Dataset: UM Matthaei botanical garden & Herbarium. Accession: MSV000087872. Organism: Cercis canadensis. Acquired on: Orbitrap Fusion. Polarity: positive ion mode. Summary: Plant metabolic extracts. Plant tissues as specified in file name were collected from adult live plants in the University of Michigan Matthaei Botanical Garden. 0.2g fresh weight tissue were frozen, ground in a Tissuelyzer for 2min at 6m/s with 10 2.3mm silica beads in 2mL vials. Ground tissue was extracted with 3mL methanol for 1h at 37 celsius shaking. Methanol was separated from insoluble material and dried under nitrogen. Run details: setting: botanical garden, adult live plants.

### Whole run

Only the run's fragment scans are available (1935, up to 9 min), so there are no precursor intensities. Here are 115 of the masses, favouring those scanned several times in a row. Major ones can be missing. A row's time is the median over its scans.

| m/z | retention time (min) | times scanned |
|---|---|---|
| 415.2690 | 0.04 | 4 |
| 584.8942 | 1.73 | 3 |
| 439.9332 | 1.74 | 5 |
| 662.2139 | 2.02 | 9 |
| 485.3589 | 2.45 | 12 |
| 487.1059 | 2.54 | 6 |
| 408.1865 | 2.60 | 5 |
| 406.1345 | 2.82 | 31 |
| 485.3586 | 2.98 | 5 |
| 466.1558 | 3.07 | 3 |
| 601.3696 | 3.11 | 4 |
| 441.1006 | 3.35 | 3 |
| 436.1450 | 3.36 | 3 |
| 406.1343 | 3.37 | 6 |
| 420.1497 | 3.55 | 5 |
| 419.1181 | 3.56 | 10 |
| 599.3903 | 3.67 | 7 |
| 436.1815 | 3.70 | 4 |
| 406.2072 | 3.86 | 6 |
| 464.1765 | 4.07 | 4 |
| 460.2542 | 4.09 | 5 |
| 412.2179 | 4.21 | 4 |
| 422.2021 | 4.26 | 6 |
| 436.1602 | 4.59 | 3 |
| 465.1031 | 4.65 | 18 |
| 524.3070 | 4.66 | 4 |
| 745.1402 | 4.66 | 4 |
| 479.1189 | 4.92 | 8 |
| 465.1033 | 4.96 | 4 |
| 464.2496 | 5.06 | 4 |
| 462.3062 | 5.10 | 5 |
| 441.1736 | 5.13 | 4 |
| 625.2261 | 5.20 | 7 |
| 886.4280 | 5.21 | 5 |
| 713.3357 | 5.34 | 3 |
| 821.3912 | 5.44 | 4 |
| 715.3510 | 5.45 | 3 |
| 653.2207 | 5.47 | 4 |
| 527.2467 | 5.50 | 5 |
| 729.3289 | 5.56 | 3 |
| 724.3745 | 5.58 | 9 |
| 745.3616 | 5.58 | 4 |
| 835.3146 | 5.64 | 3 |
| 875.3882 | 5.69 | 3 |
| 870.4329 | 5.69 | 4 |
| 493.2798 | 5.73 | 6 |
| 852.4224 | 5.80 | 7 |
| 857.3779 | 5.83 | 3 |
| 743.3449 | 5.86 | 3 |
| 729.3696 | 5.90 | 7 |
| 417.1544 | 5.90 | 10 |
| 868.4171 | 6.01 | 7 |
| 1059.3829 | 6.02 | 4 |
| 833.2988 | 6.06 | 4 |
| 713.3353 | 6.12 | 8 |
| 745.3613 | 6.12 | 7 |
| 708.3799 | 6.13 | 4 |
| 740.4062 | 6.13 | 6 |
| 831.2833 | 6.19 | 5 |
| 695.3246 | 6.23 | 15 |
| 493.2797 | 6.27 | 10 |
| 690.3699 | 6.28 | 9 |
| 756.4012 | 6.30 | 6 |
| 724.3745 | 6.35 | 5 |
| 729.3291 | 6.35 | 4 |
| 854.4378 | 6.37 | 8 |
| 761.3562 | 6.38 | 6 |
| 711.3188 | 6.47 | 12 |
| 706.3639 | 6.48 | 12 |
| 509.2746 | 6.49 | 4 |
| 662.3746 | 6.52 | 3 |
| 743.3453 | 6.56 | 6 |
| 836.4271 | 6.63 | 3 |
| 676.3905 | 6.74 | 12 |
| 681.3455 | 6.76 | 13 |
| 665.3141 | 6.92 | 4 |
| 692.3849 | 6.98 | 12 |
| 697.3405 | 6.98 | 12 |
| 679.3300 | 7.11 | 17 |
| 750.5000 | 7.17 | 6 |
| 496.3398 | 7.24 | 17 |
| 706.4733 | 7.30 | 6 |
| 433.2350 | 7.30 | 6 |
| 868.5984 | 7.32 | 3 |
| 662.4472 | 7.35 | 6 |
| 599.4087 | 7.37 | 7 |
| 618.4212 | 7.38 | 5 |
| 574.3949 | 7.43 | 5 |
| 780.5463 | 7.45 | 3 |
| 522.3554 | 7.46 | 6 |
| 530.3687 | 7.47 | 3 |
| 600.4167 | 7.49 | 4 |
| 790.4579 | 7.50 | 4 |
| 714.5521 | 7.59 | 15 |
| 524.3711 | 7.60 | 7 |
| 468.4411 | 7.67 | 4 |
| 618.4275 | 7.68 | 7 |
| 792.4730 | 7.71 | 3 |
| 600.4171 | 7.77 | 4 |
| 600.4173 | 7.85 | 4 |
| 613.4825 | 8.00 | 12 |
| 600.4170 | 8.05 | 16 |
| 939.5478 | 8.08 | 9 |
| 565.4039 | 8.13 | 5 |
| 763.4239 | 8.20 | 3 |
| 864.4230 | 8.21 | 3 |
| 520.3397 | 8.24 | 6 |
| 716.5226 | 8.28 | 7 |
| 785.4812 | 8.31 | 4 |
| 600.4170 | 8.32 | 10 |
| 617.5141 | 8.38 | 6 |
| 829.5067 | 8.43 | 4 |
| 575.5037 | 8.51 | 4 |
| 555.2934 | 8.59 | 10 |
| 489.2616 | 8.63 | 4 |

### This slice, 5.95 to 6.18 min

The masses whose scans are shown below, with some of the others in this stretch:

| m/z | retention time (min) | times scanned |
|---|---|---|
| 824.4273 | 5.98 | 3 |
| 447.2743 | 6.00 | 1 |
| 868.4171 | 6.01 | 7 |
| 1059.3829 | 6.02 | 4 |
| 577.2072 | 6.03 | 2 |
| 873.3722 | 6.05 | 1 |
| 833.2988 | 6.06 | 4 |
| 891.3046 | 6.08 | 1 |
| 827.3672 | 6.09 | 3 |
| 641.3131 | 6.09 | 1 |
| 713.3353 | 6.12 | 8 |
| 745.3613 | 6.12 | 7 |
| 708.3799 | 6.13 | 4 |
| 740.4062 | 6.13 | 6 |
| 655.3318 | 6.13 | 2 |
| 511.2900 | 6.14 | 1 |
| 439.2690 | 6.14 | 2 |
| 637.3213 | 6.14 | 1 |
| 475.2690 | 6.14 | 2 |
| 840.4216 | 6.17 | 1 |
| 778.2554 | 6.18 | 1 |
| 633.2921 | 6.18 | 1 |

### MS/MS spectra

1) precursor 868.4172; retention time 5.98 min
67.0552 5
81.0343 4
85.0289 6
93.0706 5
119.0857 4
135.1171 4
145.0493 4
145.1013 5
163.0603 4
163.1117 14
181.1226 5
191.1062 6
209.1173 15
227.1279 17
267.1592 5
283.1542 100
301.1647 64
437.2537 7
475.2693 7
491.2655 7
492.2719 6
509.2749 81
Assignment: Tentative composition C39H66NO20+.
Fragment ions: 509.2749: C27H41O9+ | 491.2655: C27H39O8+ | 437.2537: C24H37O7+ | 301.1647: C15H25O6+ | 283.1542: C15H23O5+ | 267.1592: C15H23O4+ | 227.1279: C12H19O4+ | 209.1173: C12H17O3+ | 181.1226: C11H17O2+ | 163.1117: C11H15O+ | 145.1013: C11H13+ | 135.1171: C10H15+ | 119.0857: C9H11+ | 93.0706: C7H9+ | 85.0289: C4H5O2+ | 67.0552: C5H7+

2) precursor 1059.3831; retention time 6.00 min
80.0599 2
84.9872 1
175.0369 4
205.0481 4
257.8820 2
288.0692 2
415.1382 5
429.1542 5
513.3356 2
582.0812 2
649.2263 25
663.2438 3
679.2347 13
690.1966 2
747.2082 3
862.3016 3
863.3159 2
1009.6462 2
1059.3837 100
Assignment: Tentative composition C53H64NaO21+.
Fragment ions: 1059.3837: precursor | 863.3159: C45H51O17+ | 747.2082: C40H36NaO13+ | 663.2438: C34H40NaO12+ | 649.2263: C33H38NaO12+ | 513.3356: C33H46NaO3+ | 429.1542: C21H26NaO8+ | 415.1382: C20H24NaO8+ | 205.0481: C9H10NaO4+ | 175.0369: C8H8NaO3+
Structure candidates for C53H64O21 [M+Na]+, most likely first: COc1cc(C(O)C(CO)Oc2ccc(C(O)C(CO)Oc3c(OC)cc(C4OCC5C(c6cc(OC)c(OC(CO)C(O)c7cc(OC)c(O)c(OC)c7)c(OC)c6)OCC45)cc3OC)cc2OC)ccc1O (in silico) 0.06 | COc1cc(C(O)C(CO)Oc2c(OC)cc(C(O)C(CO)Oc3c(OC)cc(C4OCC5C(c6cc(OC)c(OC(CO)C(O)c7ccc(O)c(OC)c7)c(OC)c6)OCC45)cc3OC)cc2OC)ccc1O (in silico) 0.05 | something else 0.89

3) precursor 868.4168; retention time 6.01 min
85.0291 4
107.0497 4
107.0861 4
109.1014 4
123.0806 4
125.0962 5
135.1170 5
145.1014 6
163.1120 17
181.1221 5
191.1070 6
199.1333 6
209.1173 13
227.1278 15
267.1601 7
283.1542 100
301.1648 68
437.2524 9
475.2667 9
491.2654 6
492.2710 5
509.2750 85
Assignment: Tentative composition C39H66NO20+.
Fragment ions: 509.2750: C27H41O9+ | 491.2654: C27H39O8+ | 301.1648: C15H25O6+ | 283.1542: C15H23O5+ | 267.1601: C15H23O4+ | 227.1278: C12H19O4+ | 209.1173: C12H17O3+ | 199.1333: C11H19O3+ | 191.1070: C12H15O2+ | 181.1221: C11H17O2+ | 163.1120: C11H15O+ | 145.1014: C11H13+ | 135.1170: C10H15+ | 125.0962: C8H13O+ | 123.0806: C8H11O+ | 109.1014: C8H13+ | 107.0861: C8H11+ | 107.0497: C7H7O+ | 85.0291: C4H5O2+

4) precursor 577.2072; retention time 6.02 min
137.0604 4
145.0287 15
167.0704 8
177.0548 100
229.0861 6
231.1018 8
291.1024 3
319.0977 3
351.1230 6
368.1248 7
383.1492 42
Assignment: Ion formula C32H33O10+; adduct and structure open.
Fragment ions: 383.1492: C22H23O6+ | 351.1230: C21H19O5+ | 231.1018: C14H15O3+ | 229.0861: C14H13O3+ | 177.0548: C10H9O3+ | 167.0704: C9H11O3+ | 145.0287: C9H5O2+ | 137.0604: C8H9O2+

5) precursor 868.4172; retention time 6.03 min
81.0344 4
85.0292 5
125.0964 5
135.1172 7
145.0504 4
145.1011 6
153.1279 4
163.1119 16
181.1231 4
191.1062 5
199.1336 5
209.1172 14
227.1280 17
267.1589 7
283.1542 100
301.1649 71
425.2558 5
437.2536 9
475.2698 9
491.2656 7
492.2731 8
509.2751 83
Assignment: Tentative composition C39H66NO20+.
Fragment ions: 509.2751: C27H41O9+ | 491.2656: C27H39O8+ | 475.2698: C27H39O7+ | 425.2558: C23H37O7+ | 301.1649: C15H25O6+ | 283.1542: C15H23O5+ | 227.1280: C12H19O4+ | 209.1172: C12H17O3+ | 199.1336: C11H19O3+ | 181.1231: C11H17O2+ | 163.1119: C11H15O+ | 153.1279: C10H17O+ | 145.1011: C11H13+ | 145.0504: C6H9O4+ | 135.1172: C10H15+ | 125.0964: C8H13O+ | 85.0292: C4H5O2+

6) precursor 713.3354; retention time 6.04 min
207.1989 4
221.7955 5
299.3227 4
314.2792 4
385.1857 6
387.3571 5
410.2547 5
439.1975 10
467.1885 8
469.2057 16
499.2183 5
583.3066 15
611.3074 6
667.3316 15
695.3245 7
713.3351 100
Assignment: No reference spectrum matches. No formula scored well. Losses from the precursor: CH2O2 to 667.3316.

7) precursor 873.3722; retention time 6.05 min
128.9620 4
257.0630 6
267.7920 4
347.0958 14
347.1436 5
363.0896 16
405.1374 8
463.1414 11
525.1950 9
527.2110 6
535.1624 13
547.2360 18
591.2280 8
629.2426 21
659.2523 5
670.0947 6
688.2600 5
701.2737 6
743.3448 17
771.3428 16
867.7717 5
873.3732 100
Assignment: C39H62NaO20+; most likely C39H62O20 as [M+Na]+. No structure assigned. This ion alone may not settle the call.
Fragment ions: 873.3732: precursor | 771.3428: C35H56NaO17+ | 688.2600: C31H44O17+• | 629.2426: C27H42NaO15+ | 591.2280: C24H40NaO15+ | 527.2110: C23H36NaO12+ | 525.1950: C23H34NaO12+ | 463.1414: C26H23O8+ | 405.1374: C15H26NaO11+ | 347.1436: C26H19O+ | 347.0958: C12H20NaO10+

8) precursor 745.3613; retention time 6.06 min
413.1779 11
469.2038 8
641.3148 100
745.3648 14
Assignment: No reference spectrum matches. Ranked ion formulas (unconfirmed): C31H57N2O18+ 0.18.

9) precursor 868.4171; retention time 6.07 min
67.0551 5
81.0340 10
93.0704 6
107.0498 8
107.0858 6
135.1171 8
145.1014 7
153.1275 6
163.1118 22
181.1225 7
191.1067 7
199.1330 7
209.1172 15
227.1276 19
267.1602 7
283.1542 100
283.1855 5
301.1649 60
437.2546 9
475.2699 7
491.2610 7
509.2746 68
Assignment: Comes out with scan 7, and the two masses fit one molecule, C39H62O20, as [M+Na]+ there and [M+NH4]+ here. So this ion is probably C39H66NO20+.
Fragment ions: 475.2699: C27H39O7+ | 437.2546: C24H37O7+ | 301.1649: C15H25O6+ | 283.1542: C15H23O5+ | 267.1602: C15H23O4+ | 209.1172: C12H17O3+ | 199.1330: C11H19O3+ | 191.1067: C12H15O2+ | 181.1225: C11H17O2+ | 163.1118: C11H15O+ | 153.1275: C10H17O+ | 145.1014: C11H13+ | 135.1171: C10H15+ | 107.0858: C8H11+ | 107.0498: C7H7O+ | 93.0704: C7H9+ | 81.0340: C5H5O+ | 67.0551: C5H7+

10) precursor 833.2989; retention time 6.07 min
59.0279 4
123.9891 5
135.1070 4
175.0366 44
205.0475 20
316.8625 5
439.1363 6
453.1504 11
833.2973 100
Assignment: C42H50NaO16+; most likely C42H50O16 as [M+Na]+. No structure assigned.
Fragment ions: 833.2973: precursor | 453.1504: C32H21O3+ | 205.0475: C9H10NaO4+ | 175.0366: C8H8NaO3+
Structure candidates for C42H50O16 [M+Na]+, most likely first: COc1cc(C(O)C(CO)Oc2c(OC)cc(C3OCC4C(c5cc(OC)c(OC(CO)C(O)c6ccc(O)c(OC)c6)c(OC)c5)OCC34)cc2OC)ccc1O 0.22 | COc1cc(C(O)C(CO)Oc2ccc(C(O)C(CO)Oc3c(OC)cc(C4OCC5C(c6cc(OC)c(O)c(OC)c6)OCC45)cc3OC)cc2OC)ccc1O 0.06 | COc1cc(C(O)C(CO)Oc2c(OC)cc(C(O)C(CO)Oc3c(OC)cc(C4Oc5c(OC)cc(C=CCO)cc5C4CO)cc3OC)cc2OC)ccc1O 0.05 | COc1cc(C(O)C(CO)Oc2c(OC)cc(C3OCC4C(c5cc(OC)c(OC(CO)C(O)c6cccc(O)c6OC)c(OC)c5)OCC34)cc2OC)ccc1O 0.04 | something else 0.63

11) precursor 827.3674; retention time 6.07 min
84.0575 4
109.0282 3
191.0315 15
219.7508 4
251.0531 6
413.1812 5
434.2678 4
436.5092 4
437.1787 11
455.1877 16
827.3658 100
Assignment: C38H60NaO18+; most likely C38H60O18 as [M+Na]+. No structure assigned.
Fragment ions: 827.3658: precursor | 437.1787: C20H30NaO9+ | 434.2678: C25H38O6+• | 413.1812: C20H29O9+ | 251.0531: C10H12NaO6+ | 191.0315: C8H8NaO4+ | 109.0282: C6H5O2+

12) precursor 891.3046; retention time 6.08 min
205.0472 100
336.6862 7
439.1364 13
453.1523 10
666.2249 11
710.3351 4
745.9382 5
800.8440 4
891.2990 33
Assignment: C44H52NaO18+; most likely C44H52O18 as [M+Na]+. No structure assigned.
Fragment ions: 891.2990: precursor | 205.0472: C9H10NaO4+
Structure candidates for C44H52O18 [M+Na]+, most likely first: COc1cc(C(=O)C(CO)Oc2c(OC)cc(C3OCC4C(c5cc(OC)c(OC(CO)C(O)c6cc(OC)c(O)c(OC)c6)c(OC)c5)OCC34)cc2OC)cc(OC)c1O (in silico) 0.14 | COc1cc(C(=O)C(CO)Oc2c(OC)cc(C(O)C(CO)Oc3c(OC)cc(C4OCC5C(c6cc(OC)c(O)c(OC)c6)OCC45)cc3OC)cc2OC)cc(OC)c1O (in silico) 0.04 | something else 0.82

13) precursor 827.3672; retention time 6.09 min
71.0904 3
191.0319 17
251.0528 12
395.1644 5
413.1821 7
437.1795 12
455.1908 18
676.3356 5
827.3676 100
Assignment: C38H60NaO18+; most likely C38H60O18 as [M+Na]+. No structure assigned.
Fragment ions: 827.3676: precursor | 455.1908: C20H32NaO10+ | 437.1795: C20H30NaO9+ | 413.1821: C20H29O9+ | 251.0528: C10H12NaO6+ | 191.0319: C8H8NaO4+

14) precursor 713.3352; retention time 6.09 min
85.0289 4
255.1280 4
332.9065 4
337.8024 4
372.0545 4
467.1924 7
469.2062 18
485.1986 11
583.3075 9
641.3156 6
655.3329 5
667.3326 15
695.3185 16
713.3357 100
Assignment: C33H54NaO15+; most likely C33H54O15 as [M+Na]+. No structure assigned. This ion alone may not settle the call.
Fragment ions: 713.3357: precursor | 667.3326: C32H52NaO13+ loss of CH2O2 | 641.3156: C30H50NaO13+ loss of C3H4O2 | 469.2062: C21H34NaO10+ | 467.1924: C23H31O10+ | 372.0545: C11H16O14+• | 85.0289: C4H5O2+

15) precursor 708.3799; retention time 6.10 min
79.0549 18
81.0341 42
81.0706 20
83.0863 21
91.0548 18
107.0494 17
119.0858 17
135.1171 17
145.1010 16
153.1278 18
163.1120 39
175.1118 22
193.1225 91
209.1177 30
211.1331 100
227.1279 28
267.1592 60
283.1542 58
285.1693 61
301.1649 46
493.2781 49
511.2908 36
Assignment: Appears at about the same time as scan 14, and together they fit one molecule, C33H54O15, as [M+Na]+ there and [M+NH4]+ here. That would make the ion C33H58NO15+.
Fragment ions: 511.2908: C27H43O9+ | 301.1649: C15H25O6+ | 283.1542: C15H23O5+ | 267.1592: C15H23O4+ | 227.1279: C12H19O4+ | 211.1331: C12H19O3+ | 209.1177: C12H17O3+ | 193.1225: C12H17O2+ | 175.1118: C12H15O+ | 163.1120: C11H15O+ | 153.1278: C10H17O+ | 145.1010: C11H13+ | 135.1171: C10H15+ | 119.0858: C9H11+ | 107.0494: C7H7O+ | 91.0548: C7H7+ | 83.0863: C6H11+ | 81.0706: C6H9+ | 81.0341: C5H5O+ | 79.0549: C6H7+

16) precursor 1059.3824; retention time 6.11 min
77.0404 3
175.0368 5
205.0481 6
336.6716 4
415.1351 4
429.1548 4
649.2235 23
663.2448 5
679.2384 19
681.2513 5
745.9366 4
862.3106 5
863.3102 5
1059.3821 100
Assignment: Tentative composition C53H64NaO21+.

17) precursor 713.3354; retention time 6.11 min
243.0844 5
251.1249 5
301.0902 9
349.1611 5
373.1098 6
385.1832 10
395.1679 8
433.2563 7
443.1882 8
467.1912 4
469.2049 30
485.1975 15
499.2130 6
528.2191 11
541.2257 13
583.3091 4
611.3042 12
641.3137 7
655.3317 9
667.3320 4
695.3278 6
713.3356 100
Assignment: C33H54NaO15+; most likely C33H54O15 as [M+Na]+. No structure assigned. This ion alone may not settle the call.
Fragment ions: 713.3356: precursor | 695.3278: C33H52NaO14+ loss of H2O | 667.3320: C32H52NaO13+ loss of CH2O2 | 655.3317: C31H52NaO13+ loss of C2H2O2 | 611.3042: C29H48NaO12+ | 528.2191: C23H37NaO12+• | 469.2049: C21H34NaO10+ | 467.1912: C21H32NaO10+ | 395.1679: C18H28NaO8+ | 301.0902: C11H18NaO8+ | 243.0844: C9H16NaO6+

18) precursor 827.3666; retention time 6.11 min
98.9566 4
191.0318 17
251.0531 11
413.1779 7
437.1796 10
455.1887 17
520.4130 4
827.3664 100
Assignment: C38H60NaO18+; most likely C38H60O18 as [M+Na]+. No structure assigned.
Fragment ions: 827.3664: precursor | 437.1796: C20H30NaO9+ | 251.0531: C10H12NaO6+ | 191.0318: C8H8NaO4+

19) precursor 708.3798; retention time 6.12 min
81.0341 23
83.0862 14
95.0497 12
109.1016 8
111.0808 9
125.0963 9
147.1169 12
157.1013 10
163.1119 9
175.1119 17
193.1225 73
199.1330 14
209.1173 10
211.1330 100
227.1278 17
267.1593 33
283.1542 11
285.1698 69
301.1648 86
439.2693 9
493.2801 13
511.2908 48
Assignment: Appears at about the same time as scan 14, and the two masses fit one molecule, C33H54O15, as [M+Na]+ there and [M+NH4]+ here. The ion is then C33H58NO15+.
Fragment ions: 511.2908: C27H43O9+ | 301.1648: C15H25O6+ | 285.1698: C15H25O5+ | 283.1542: C15H23O5+ | 267.1593: C15H23O4+ | 227.1278: C12H19O4+ | 211.1330: C12H19O3+ | 209.1173: C12H17O3+ | 199.1330: C11H19O3+ | 193.1225: C12H17O2+ | 175.1119: C12H15O+ | 163.1119: C11H15O+ | 157.1013: C12H13+ | 147.1169: C11H15+ | 125.0963: C8H13O+ | 111.0808: C7H11O+ | 109.1016: C8H13+ | 95.0497: C6H7O+ | 83.0862: C6H11+ | 81.0341: C5H5O+

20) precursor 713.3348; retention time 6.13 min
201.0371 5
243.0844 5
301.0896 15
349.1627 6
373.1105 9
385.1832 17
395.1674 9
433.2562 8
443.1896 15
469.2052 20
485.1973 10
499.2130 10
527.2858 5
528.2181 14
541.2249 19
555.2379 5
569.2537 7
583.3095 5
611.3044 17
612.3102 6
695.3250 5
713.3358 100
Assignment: C33H54NaO15+; most likely C33H54O15 as [M+Na]+. No structure assigned. This ion alone may not settle the call.
Fragment ions: 713.3358: precursor | 611.3044: C29H48NaO12+ | 583.3095: C28H48NaO11+ | 528.2181: C23H37NaO12+• | 469.2052: C21H34NaO10+ | 443.1896: C19H32NaO10+ | 349.1627: C17H26NaO6+ | 301.0896: C11H18NaO8+ | 243.0844: C9H16NaO6+ | 201.0371: C6H10NaO6+

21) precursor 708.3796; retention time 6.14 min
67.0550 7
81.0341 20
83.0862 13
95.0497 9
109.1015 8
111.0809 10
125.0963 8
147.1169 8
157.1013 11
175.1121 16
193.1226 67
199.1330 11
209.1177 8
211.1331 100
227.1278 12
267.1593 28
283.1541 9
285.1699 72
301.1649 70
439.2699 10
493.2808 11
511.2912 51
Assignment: Comes out with scan 14, and the two masses fit one molecule, C33H54O15, as [M+Na]+ there and [M+NH4]+ here. So this ion is probably C33H58NO15+.
Fragment ions: 511.2912: C27H43O9+ | 439.2699: C24H39O7+ | 301.1649: C15H25O6+ | 285.1699: C15H25O5+ | 283.1541: C15H23O5+ | 267.1593: C15H23O4+ | 227.1278: C12H19O4+ | 211.1331: C12H19O3+ | 209.1177: C12H17O3+ | 199.1330: C11H19O3+ | 193.1226: C12H17O2+ | 175.1121: C12H15O+ | 157.1013: C12H13+ | 147.1169: C11H15+ | 125.0963: C8H13O+ | 111.0809: C7H11O+ | 109.1015: C8H13+ | 95.0497: C6H7O+ | 83.0862: C6H11+ | 81.0341: C5H5O+ | 67.0550: C5H7+

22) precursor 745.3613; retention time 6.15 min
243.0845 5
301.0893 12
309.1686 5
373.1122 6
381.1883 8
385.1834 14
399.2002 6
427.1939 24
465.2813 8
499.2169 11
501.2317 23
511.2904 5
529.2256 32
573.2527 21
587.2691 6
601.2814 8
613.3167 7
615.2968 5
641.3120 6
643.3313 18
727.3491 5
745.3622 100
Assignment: Level 4: C34H46F2N10O7 | [M+H]+.
Fragment ions: 745.3622: precursor | 727.3491: C34H45F2N10O6+ loss of H2O

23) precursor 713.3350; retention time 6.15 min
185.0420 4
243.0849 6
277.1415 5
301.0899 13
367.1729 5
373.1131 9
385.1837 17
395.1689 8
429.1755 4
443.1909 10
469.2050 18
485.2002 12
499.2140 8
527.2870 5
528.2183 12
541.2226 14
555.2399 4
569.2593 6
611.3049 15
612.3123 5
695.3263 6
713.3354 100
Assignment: C33H54NaO15+; most likely C33H54O15 as [M+Na]+. No structure assigned. This ion alone may not settle the call.
Fragment ions: 713.3354: precursor | 695.3263: C33H52NaO14+ loss of H2O | 612.3123: C29H49NaO12+• | 611.3049: C29H48NaO12+ | 569.2593: C26H42NaO12+ | 528.2183: C23H37NaO12+• | 527.2870: C27H43O10+ | 485.2002: C21H34NaO11+ | 469.2050: C21H34NaO10+ | 443.1909: C19H32NaO10+ | 429.1755: C18H30NaO10+ | 395.1689: C18H28NaO8+ | 385.1837: C17H30NaO8+ | 301.0899: C11H18NaO8+ | 277.1415: C14H22NaO4+ | 243.0849: C9H16NaO6+ | 185.0420: C6H10NaO5+

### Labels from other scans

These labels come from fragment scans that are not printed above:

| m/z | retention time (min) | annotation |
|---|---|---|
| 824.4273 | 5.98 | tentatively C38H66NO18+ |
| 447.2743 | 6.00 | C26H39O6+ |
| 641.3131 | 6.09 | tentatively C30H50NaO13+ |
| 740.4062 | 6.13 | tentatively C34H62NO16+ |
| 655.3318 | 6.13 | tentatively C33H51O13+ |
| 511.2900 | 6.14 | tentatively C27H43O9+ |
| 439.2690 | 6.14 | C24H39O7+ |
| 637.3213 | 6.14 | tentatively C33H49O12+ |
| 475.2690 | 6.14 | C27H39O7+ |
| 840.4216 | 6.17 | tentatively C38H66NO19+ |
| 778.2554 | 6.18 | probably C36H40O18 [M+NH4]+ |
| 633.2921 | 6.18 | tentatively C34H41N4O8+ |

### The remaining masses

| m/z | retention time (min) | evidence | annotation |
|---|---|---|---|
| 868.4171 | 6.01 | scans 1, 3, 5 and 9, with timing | probably [M+NH4]+ of the molecule that gives 873.3722 (C39H62O20) |
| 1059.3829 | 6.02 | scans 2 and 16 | tentatively C53H64NaO21+ |
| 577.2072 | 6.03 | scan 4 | C32H33O10+ |
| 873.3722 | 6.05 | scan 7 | probably C39H62O20 [M+Na]+ |
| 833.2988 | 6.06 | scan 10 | probably C42H50O16 [M+Na]+ |
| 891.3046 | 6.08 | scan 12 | probably C44H52O18 [M+Na]+ |
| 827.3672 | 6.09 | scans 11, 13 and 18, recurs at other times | probably C38H60O18 [M+Na]+ (perhaps background, or a peak's tail) |
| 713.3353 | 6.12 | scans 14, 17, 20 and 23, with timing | probably [M+Na]+ of the molecule that gives 708.3799 (C33H54O15) |
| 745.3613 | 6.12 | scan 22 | probably C34H46F2N10O7 [M+H]+ |
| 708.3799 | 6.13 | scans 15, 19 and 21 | probably C33H54O15 [M+NH4]+ |

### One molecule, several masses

- At 6.05 min, 2 masses probably come from one molecule, C39H62O20: 873.3722 [M+Na]+ and 868.4171 [M+NH4]+.
- At 6.13 min, 2 masses probably come from one molecule, C33H54O15: 708.3799 [M+NH4]+ and 713.3353 [M+Na]+.